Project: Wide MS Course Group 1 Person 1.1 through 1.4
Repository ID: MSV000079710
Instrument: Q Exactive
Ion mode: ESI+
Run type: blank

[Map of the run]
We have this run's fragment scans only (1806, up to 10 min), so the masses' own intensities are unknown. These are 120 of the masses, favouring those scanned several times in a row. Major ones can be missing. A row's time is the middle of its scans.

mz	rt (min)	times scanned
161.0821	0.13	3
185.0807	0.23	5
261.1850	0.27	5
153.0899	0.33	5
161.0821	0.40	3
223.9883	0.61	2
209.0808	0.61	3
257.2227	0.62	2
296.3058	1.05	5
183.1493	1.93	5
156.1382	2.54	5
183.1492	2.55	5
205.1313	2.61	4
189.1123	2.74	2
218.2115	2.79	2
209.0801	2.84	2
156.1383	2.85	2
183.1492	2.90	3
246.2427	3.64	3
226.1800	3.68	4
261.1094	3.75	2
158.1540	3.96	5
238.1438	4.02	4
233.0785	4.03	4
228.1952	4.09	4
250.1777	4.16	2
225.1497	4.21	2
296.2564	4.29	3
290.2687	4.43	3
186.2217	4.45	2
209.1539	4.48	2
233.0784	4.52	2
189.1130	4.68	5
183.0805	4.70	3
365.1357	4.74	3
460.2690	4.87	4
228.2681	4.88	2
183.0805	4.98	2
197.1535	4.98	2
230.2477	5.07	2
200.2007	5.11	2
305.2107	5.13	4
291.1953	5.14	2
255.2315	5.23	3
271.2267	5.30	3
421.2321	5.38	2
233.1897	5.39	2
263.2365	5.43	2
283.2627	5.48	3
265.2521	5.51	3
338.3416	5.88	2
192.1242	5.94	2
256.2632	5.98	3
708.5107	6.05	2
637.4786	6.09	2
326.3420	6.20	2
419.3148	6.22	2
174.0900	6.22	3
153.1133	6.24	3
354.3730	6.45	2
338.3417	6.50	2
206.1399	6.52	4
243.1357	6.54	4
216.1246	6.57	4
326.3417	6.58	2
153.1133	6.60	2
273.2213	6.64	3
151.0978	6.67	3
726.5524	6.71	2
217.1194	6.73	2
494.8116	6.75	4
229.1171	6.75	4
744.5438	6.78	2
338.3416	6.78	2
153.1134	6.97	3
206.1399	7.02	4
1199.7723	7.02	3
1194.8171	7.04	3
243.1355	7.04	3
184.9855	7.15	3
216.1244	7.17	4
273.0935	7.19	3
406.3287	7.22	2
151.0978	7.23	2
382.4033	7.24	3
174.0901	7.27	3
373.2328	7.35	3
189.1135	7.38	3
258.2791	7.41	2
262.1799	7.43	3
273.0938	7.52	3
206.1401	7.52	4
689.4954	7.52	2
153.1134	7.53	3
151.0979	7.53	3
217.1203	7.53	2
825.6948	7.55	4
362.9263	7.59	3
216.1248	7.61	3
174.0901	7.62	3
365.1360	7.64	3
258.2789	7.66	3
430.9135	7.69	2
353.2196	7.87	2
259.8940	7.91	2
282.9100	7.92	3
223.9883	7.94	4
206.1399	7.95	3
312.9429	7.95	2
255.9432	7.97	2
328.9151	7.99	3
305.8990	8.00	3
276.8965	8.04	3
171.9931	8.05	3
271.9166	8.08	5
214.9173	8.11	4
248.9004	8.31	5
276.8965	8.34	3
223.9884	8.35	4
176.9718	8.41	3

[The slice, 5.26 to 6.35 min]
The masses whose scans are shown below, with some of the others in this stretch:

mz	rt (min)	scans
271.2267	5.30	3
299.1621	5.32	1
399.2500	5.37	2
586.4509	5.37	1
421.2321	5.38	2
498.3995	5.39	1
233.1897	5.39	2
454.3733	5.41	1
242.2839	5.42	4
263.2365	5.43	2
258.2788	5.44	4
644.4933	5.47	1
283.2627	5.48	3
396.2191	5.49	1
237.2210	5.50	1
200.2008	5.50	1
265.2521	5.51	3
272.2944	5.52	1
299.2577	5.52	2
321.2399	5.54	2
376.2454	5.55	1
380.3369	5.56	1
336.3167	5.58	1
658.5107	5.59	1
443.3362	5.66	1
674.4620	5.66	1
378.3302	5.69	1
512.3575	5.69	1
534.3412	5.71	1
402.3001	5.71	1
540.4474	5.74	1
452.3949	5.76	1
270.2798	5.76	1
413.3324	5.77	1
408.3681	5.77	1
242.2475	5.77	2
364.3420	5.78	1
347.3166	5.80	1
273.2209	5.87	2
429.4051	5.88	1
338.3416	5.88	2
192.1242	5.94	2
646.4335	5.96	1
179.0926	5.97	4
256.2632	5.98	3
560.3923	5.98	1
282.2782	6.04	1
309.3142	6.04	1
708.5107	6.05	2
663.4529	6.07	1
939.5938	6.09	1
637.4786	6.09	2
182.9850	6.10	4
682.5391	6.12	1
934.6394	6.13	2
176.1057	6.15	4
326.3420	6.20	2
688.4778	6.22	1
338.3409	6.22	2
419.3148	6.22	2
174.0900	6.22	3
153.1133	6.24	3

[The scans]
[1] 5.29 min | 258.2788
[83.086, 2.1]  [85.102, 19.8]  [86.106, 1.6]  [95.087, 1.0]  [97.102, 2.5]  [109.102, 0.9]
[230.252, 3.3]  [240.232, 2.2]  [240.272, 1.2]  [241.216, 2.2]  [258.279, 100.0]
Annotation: The ion is C16H36NO+.
Fragment ions: m/z 258.279 precursor; m/z 109.102 C8H13+; m/z 97.102 C7H13+; m/z 95.087 C7H11+; m/z 85.102 C6H13+ loss of C10H23NO; m/z 83.086 C6H11+

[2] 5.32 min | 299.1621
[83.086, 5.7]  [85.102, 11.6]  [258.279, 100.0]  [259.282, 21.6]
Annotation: The ion is C12H28O6P+. A better scan would help confirm this. Some main peaks are unassigned, so the spectrum may be mixed.

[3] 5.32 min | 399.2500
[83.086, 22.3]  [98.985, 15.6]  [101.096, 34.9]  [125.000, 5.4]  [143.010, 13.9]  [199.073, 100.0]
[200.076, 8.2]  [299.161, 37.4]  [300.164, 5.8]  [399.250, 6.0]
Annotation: C18H39O7P, seen as [M+H]+. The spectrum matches Tri(butoxyethyl)phosphate, O(CCOCCCC)P(=O)(OCCOCCCC)OCCOCCCC (MSI level 2).
Fragment ions: m/z 399.250 precursor; m/z 299.161 C12H28O6P+ (*OP(=O)(OCCOCCCC)OCCOCCCC); m/z 199.073 C6H16O5P+; m/z 143.010 C2H8O5P+; m/z 125.000 C2H6O4P+; m/z 101.096 C6H13O+ (*CCOCCCC); m/z 98.985 H4O4P+; m/z 83.086 C6H11+

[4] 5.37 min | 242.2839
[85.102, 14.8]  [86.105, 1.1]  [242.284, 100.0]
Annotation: The ion is C16H36N+.
Fragment ions: m/z 242.284 precursor; m/z 85.102 C6H13+ loss of C10H23N

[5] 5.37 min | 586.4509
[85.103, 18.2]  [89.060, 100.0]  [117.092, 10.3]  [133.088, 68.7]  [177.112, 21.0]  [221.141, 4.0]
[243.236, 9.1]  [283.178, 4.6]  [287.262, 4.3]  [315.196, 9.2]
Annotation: Tentatively CCCCCCCCCCCOCCOCCOCCOCCOCCOCCOCCOCCOCCO or a related isomer (C29H60O10, [M+NH4]+). A better scan would help confirm this.
Fragment ions: m/z 315.196 C20H27O3+; m/z 177.112 C8H17O4+; m/z 89.060 C4H9O2+

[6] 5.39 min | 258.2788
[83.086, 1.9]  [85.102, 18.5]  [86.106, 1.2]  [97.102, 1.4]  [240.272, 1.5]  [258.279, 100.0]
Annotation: The ion is C16H36NO+.
Fragment ions: m/z 258.279 precursor; m/z 97.102 C7H13+; m/z 85.102 C6H13+ loss of C10H23NO; m/z 83.086 C6H11+

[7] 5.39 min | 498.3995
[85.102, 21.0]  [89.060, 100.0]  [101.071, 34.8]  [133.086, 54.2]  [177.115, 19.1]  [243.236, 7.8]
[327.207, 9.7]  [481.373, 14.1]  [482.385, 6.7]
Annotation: Tentatively CCCCCCCCCCCOCCOCCOCCOCCOCCOCCOCCO or a related isomer (C25H52O8, [M+NH4]+).
Fragment ions: m/z 481.373 C25H53O8+ loss of NH3; m/z 177.115 C11H15NO+•; m/z 133.086 C6H13O3+; m/z 89.060 C4H9O2+; m/z 85.102 C6H13+

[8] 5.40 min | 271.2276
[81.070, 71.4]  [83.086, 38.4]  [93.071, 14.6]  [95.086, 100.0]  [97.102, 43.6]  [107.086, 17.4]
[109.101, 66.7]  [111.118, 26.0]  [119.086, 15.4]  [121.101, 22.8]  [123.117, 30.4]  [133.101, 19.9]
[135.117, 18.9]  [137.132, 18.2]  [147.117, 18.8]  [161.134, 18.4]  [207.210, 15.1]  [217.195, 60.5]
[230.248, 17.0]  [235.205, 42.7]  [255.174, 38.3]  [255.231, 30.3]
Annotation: C16H31O3+; most likely C16H30O3 as [M+H]+. No structure assigned.
Fragment ions: m/z 217.195 C16H25+ loss of 3 H2O; m/z 207.210 C15H27+ loss of CH2O2 + H2O; m/z 147.117 C11H15+; m/z 137.132 C10H17+ loss of C6H14O3; m/z 135.117 C10H15+; m/z 133.101 C10H13+; m/z 123.117 C9H15+ loss of C7H16O3; m/z 121.101 C9H13+; m/z 119.086 C9H11+; m/z 109.101 C8H13+ loss of C8H18O3; m/z 107.086 C8H11+; m/z 97.102 C7H13+ loss of C9H18O3; m/z 95.086 C7H11+ loss of C9H20O3; m/z 83.086 C6H11+ loss of C10H20O3; m/z 81.070 C6H9+ loss of C10H22O3

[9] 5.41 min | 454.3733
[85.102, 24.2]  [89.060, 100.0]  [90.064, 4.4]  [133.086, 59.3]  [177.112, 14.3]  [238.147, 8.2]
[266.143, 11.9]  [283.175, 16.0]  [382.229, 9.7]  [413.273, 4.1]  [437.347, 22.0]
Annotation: Tentatively CCCCCCCCCCCOCCOCCOCCOCCOCCOCCO or a related isomer (C23H48O7, [M+NH4]+).
Fragment ions: m/z 437.347 C23H49O7+ loss of NH3; m/z 283.175 C12H27O7+ loss of C11H25N; m/z 177.112 C8H17O4+; m/z 133.086 C6H13O3+; m/z 89.060 C4H9O2+; m/z 85.102 C6H13+

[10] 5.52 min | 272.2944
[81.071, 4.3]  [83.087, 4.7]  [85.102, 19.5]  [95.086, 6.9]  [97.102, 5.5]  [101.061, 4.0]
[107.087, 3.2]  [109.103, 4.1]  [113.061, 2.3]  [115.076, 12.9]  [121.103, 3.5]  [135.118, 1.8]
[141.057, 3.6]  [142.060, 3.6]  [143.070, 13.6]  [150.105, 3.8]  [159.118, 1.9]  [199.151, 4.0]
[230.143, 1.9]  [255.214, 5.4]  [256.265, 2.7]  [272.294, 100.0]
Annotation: Ion formula probably C17H38NO+.

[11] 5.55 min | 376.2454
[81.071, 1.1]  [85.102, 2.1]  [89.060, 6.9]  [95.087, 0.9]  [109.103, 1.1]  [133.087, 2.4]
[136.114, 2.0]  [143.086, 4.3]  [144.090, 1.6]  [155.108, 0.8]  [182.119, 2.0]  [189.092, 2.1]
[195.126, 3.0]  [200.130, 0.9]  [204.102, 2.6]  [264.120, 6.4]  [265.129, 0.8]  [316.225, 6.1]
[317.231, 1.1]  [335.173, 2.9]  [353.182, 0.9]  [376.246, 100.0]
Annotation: C20H35NNaO4+; most likely C20H35NO4 as [M+Na]+. No structure assigned.
Fragment ions: m/z 376.246 precursor; m/z 316.225 C18H31NNaO2+ loss of C2H4O2; m/z 264.120 C12H19NNaO4+ loss of C8H16; m/z 204.102 C12H14NO2+; m/z 195.126 C11H17NO2+•; m/z 189.092 C12H13O2+; m/z 143.086 C11H11+; m/z 95.087 C7H11+

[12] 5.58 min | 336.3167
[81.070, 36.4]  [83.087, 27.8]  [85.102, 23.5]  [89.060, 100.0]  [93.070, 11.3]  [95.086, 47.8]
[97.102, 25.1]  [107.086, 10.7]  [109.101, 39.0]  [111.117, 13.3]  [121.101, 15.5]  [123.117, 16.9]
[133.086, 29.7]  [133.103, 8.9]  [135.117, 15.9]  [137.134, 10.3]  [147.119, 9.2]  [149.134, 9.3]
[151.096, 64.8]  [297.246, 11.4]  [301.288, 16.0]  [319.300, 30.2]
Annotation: Small ions: 135.117 C10H15+, 133.086 C6H13O3+, 123.117 C9H15+, 121.101 C9H13+, 111.117 C8H15+, 109.101 C8H13+, 107.086 C8H11+, 97.102 C7H13+, 95.086 C7H11+, 93.070 C7H9+, 89.060 C4H9O2+, 85.102 C6H13+, 81.070 C6H9+. Possible markers: 133.086 (polyethylene glycol unit), 89.060 (polyethylene glycol unit). Formula: undetermined. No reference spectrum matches.

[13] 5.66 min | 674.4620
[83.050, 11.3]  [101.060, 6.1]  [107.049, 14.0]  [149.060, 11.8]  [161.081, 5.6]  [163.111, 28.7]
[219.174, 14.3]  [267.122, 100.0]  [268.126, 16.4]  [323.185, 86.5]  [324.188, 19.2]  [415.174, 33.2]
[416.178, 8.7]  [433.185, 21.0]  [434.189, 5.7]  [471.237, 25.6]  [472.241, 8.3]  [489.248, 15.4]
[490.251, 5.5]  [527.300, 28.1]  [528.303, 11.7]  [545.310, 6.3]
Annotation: Likely CC(C)(C)c1cc(CCC(=O)OCC(CO)(CO)COC(=O)CCc2cc(C(C)(C)C)c(O)c(C(C)(C)C)c2)cc(C(C)(C)C)c1O (C39H60O8, [M+NH4]+).
Fragment ions: m/z 545.310 C31H45O8+ loss of C8H19N; m/z 489.248 C27H37O8+ loss of C12H27N; m/z 433.185 C23H29O8+; m/z 323.185 C18H27O5+; m/z 267.122 C14H19O5+; m/z 219.174 C15H23O+ (*Cc1cc(C(C)(C)C)c(O)c(C(C)(C)C)c1); m/z 163.111 C11H15O+; m/z 161.081 C7H13O4+; m/z 149.060 C9H9O2+; m/z 107.049 C7H7O+ hydroxybenzyl; m/z 101.060 C5H9O2+; m/z 83.050 C5H7O+
Candidates for C39H60O8 [M+NH4]+, with the chance of each: 76% CC(C)(C)c1cc(CCC(=O)OCC(CO)(CO)COC(=O)CCc2cc(C(C)(C)C)c(O)c(C(C)(C)C)c2)cc(C(C)(C)C)c1O; 24% other

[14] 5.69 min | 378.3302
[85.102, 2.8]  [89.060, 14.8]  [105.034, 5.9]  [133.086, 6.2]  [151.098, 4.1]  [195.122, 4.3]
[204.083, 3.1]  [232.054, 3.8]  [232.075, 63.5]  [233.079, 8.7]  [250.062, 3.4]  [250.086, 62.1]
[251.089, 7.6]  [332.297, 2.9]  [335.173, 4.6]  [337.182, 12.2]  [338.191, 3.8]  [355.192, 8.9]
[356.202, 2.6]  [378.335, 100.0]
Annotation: Small ions: 151.098 C7H11N4+, 89.060 C4H9O2+. Possible markers: 89.060 (polyethylene glycol unit). Formula: undetermined. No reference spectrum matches.

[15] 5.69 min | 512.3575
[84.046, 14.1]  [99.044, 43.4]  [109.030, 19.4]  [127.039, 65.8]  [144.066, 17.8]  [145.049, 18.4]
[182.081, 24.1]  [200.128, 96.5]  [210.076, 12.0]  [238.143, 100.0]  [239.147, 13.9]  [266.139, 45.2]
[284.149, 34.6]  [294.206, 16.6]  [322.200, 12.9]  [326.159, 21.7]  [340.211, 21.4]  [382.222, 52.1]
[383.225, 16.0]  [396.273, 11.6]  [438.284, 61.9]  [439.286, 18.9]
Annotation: Ion formula probably C28H50NO7+.
Fragment ions: m/z 382.222 C20H32NO6+ loss of C8H18O; m/z 326.159 C16H24NO6+ loss of C12H26O; m/z 284.149 C14H22NO5+; m/z 266.139 C14H20NO4+; m/z 238.143 C13H20NO3+; m/z 210.076 C10H12NO4+; m/z 200.128 C10H18NO3+; m/z 182.081 C9H12NO3+; m/z 145.049 C6H9O4+; m/z 144.066 C6H10NO3+; m/z 127.039 C6H7O3+; m/z 99.044 C5H7O2+

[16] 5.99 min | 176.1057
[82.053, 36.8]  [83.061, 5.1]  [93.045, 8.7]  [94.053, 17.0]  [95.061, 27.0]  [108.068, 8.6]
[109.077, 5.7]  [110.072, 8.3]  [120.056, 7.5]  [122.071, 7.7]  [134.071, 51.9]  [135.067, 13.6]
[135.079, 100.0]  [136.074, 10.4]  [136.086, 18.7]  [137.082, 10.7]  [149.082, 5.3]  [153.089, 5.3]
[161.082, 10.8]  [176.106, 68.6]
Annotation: Small ions: 149.082 C7H9N4+, 135.067 C6H7N4+, 134.071 C7H8N3+, 122.071 C6H8N3+, 120.056 C6H6N3+, 110.072 C5H8N3+, 109.077 C6H9N2+. Formula: undetermined. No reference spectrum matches.

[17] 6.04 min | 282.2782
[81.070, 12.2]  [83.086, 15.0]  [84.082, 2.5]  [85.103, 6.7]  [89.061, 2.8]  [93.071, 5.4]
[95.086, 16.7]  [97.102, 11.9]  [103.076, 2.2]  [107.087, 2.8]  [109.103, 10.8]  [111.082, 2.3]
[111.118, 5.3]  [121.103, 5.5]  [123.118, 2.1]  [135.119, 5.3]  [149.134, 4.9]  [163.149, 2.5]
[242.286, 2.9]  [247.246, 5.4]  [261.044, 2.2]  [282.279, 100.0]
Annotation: The ion is C18H36NO+. Possibly formed in the source.

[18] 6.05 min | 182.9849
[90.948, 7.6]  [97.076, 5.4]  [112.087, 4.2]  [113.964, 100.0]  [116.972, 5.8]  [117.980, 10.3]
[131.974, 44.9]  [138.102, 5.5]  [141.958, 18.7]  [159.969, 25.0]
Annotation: Likely inorganic or metal-containing ion.

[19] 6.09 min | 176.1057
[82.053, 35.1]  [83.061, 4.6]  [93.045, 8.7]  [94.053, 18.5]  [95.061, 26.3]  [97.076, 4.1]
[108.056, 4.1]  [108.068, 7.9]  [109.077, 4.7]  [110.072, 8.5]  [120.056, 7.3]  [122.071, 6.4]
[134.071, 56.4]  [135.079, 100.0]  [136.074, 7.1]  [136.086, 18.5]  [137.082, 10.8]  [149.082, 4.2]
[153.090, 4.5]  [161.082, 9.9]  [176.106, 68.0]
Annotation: Small ions: 134.071 C7H8N3+, 122.071 C6H8N3+, 120.056 C6H6N3+, 110.072 C5H8N3+. Formula: undetermined. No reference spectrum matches.

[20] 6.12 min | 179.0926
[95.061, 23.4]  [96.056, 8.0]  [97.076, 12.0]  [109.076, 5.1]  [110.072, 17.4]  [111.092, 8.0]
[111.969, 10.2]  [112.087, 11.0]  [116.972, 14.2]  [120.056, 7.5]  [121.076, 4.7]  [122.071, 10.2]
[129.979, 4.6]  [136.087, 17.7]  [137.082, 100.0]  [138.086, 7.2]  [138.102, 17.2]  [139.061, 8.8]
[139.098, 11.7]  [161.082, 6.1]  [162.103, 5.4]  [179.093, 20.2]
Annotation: C8H11N4O+; most likely C8H10N4O as [M+H]+. No structure assigned.
Fragment ions: m/z 179.093 precursor; m/z 161.082 C8H9N4+ loss of H2O; m/z 139.061 C5H7N4O+ loss of C3H4; m/z 137.082 C6H9N4+ loss of C2H2O; m/z 136.087 C7H10N3+ loss of HNCO; m/z 122.071 C6H8N3+ loss of C2H3NO; m/z 121.076 C7H9N2+ loss of CH2N2O; m/z 120.056 C6H6N3+ loss of C2H5NO; m/z 112.087 C5H10N3+ loss of C3HNO; m/z 111.092 C6H11N2+ loss of C2N2O; m/z 110.072 C5H8N3+ loss of C3H3NO; m/z 109.076 C6H9N2+ loss of C2H2N2O; m/z 97.076 C5H9N2+ loss of C3H2N2O; m/z 96.056 C4H6N3+ loss of C4H5NO; m/z 95.061 C5H7N2+ loss of C3H4N2O

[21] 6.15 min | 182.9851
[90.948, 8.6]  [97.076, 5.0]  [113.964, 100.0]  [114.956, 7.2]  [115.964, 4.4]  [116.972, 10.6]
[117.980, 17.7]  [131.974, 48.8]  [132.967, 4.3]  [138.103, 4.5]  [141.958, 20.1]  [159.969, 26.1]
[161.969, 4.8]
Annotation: Likely inorganic or metal-containing ion.

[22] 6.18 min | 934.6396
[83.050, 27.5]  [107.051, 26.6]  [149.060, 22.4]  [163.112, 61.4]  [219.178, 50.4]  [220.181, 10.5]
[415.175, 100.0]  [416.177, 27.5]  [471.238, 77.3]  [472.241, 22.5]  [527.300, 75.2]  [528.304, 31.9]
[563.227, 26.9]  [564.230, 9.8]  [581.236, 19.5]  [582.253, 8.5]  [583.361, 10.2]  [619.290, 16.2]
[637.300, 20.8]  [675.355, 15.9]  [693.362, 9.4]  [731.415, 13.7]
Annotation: Likely CC(C)(C)c1cc(CCC(=O)OCC(CO)(COC(=O)CCc2cc(C(C)(C)C)c(O)c(C(C)(C)C)c2)COC(=O)CCc2cc(C(C)(C)C)c(O)c(C(C)(C)C)c2)cc(C(C)(C)C)c1O (C56H84O10, [M+NH4]+).
Fragment ions: m/z 637.300 C36H45O10+; m/z 527.300 C31H43O7+; m/z 471.238 C27H35O7+; m/z 415.175 C23H27O7+; m/z 163.112 C11H15O+; m/z 149.060 C9H9O2+; m/z 83.050 C5H7O+
Candidates for C56H84O10 [M+NH4]+, with the chance of each: 75% CC(C)(C)c1cc(CCC(=O)OCC(CO)(COC(=O)CCc2cc(C(C)(C)C)c(O)c(C(C)(C)C)c2)COC(=O)CCc2cc(C(C)(C)C)c(O)c(C(C)(C)C)c2)cc(C(C)(C)C)c1O; 25% other

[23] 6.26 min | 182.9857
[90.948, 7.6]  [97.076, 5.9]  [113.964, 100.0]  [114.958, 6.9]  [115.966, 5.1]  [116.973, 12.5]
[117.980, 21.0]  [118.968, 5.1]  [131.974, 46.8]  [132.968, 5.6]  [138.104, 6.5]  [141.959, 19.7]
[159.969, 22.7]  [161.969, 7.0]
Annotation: Likely inorganic or metal-containing ion.

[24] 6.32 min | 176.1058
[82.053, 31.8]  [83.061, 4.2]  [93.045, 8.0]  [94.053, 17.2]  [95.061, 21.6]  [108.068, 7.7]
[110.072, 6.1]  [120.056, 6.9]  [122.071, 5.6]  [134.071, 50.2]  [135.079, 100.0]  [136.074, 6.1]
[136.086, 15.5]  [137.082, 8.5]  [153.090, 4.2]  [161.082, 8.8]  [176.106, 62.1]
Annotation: Small ions: 137.082 C6H9N4+, 134.071 C7H8N3+, 122.071 C6H8N3+, 120.056 C6H6N3+, 110.072 C5H8N3+. Formula: undetermined. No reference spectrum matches.

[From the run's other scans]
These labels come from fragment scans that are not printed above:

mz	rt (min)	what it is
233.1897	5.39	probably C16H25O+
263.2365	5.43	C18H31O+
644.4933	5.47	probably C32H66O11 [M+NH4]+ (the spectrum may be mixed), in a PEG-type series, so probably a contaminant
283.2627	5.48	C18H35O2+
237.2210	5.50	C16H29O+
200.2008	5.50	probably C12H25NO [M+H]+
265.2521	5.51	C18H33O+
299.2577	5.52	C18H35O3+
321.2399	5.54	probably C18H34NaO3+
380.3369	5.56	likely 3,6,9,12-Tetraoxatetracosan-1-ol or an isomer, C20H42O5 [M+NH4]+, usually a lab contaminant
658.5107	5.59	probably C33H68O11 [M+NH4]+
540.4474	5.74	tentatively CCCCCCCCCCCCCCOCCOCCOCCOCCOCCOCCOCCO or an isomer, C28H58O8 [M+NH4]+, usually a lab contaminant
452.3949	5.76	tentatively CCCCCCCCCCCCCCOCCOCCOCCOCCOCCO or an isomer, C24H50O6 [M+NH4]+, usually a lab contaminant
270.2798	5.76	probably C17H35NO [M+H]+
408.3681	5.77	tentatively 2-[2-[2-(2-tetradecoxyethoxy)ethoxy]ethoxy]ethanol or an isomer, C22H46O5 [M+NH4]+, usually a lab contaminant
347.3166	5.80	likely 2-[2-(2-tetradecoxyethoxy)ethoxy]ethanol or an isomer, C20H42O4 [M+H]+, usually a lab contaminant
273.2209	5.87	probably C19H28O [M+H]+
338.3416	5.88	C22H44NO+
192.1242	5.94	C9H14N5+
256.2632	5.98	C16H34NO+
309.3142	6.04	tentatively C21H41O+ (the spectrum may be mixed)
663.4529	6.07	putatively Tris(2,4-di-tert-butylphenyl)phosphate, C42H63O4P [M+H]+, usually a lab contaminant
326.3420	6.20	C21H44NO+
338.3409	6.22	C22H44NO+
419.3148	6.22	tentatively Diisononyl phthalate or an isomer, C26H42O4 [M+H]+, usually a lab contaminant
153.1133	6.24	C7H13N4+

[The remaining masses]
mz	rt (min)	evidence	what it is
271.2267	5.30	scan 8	probably C16H30O3 [M+H]+
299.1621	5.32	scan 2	probably C12H28O6P+ (the spectrum may be mixed)
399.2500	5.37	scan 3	putatively Tri(butoxyethyl)phosphate, C18H39O7P [M+H]+, usually a lab contaminant
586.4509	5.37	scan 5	tentatively CCCCCCCCCCCOCCOCCOCCOCCOCCOCCOCCOCCOCCO or an isomer, C29H60O10 [M+NH4]+, usually a lab contaminant
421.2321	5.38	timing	probably [M+Na]+ of the molecule that gives 399.2500 (putatively Tri(butoxyethyl)phosphate), usually a lab contaminant
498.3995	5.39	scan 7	tentatively CCCCCCCCCCCOCCOCCOCCOCCOCCOCCOCCO or an isomer, C25H52O8 [M+NH4]+, usually a lab contaminant
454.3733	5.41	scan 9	tentatively CCCCCCCCCCCOCCOCCOCCOCCOCCOCCO or an isomer, C23H48O7 [M+NH4]+, usually a lab contaminant
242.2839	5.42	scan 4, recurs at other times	C16H36N+ (perhaps background, or a peak's tail)
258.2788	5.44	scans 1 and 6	C16H36NO+
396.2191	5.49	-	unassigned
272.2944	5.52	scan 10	tentatively C17H38NO+
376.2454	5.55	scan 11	probably C20H35NO4 [M+Na]+
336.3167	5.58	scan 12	unassigned
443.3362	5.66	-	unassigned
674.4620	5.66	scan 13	likely CC(C)(C)c1cc(CCC(=O)OCC(CO)(CO)COC(=O)CCc2cc(C(C)(C)C)c(O)c(C(C)(C)C)c2)cc(C(C)(C)C)c1O, C39H60O8 [M+NH4]+, usually a lab contaminant
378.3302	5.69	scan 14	unassigned
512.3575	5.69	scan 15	tentatively C28H50NO7+
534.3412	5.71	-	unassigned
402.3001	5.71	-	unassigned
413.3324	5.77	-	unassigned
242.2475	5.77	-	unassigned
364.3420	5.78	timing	probably [M+NH4]+ of the molecule that gives 347.3166 (likely 2-[2-(2-tetradecoxyethoxy)ethoxy]ethanol or an isomer), usually a lab contaminant
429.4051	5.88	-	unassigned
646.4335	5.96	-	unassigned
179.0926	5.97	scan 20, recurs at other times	probably C8H10N4O [M+H]+ (perhaps background, or a peak's tail)
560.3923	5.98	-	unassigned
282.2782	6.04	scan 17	probably C18H36NO+
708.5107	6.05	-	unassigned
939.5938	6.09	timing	probably [M+Na]+ of the molecule that gives 934.6394 (C56H84O10), usually a lab contaminant
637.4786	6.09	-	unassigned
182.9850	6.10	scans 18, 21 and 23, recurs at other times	probably an inorganic or metal-containing ion (perhaps background, or a peak's tail)
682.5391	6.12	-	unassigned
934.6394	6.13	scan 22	likely CC(C)(C)c1cc(CCC(=O)OCC(CO)(COC(=O)CCc2cc(C(C)(C)C)c(O)c(C(C)(C)C)c2)COC(=O)CCc2cc(C(C)(C)C)c(O)c(C(C)(C)C)c2)cc(C(C)(C)C)c1O, C56H84O10 [M+NH4]+, usually a lab contaminant
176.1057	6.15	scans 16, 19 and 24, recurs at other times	unassigned (perhaps background, or a peak's tail)
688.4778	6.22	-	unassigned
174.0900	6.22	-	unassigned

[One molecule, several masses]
- At 5.37 min, 2 masses probably come from one molecule, putatively Tri(butoxyethyl)phosphate (C18H39O7P), usually a lab contaminant: 399.2500 [M+H]+ and 421.2321 [M+Na]+.
- At 5.80 min, 2 masses probably come from one molecule, likely 2-[2-(2-tetradecoxyethoxy)ethoxy]ethanol or an isomer (C20H42O4), usually a lab contaminant: 347.3166 [M+H]+ and 364.3420 [M+NH4]+.
- At 6.13 min, 2 masses probably come from one molecule, likely CC(C)(C)c1cc(CCC(=O)OCC(CO)(COC(=O)CCc2cc(C(C)(C)C)c(O)c(C(C)(C)C)c2)COC(=O)CCc2cc(C(C)(C)C)c(O)c(C(C)(C)C)c2)cc(C(C)(C)C)c1O (C56H84O10), usually a lab contaminant: 934.6394 [M+NH4]+ and 939.5938 [M+Na]+.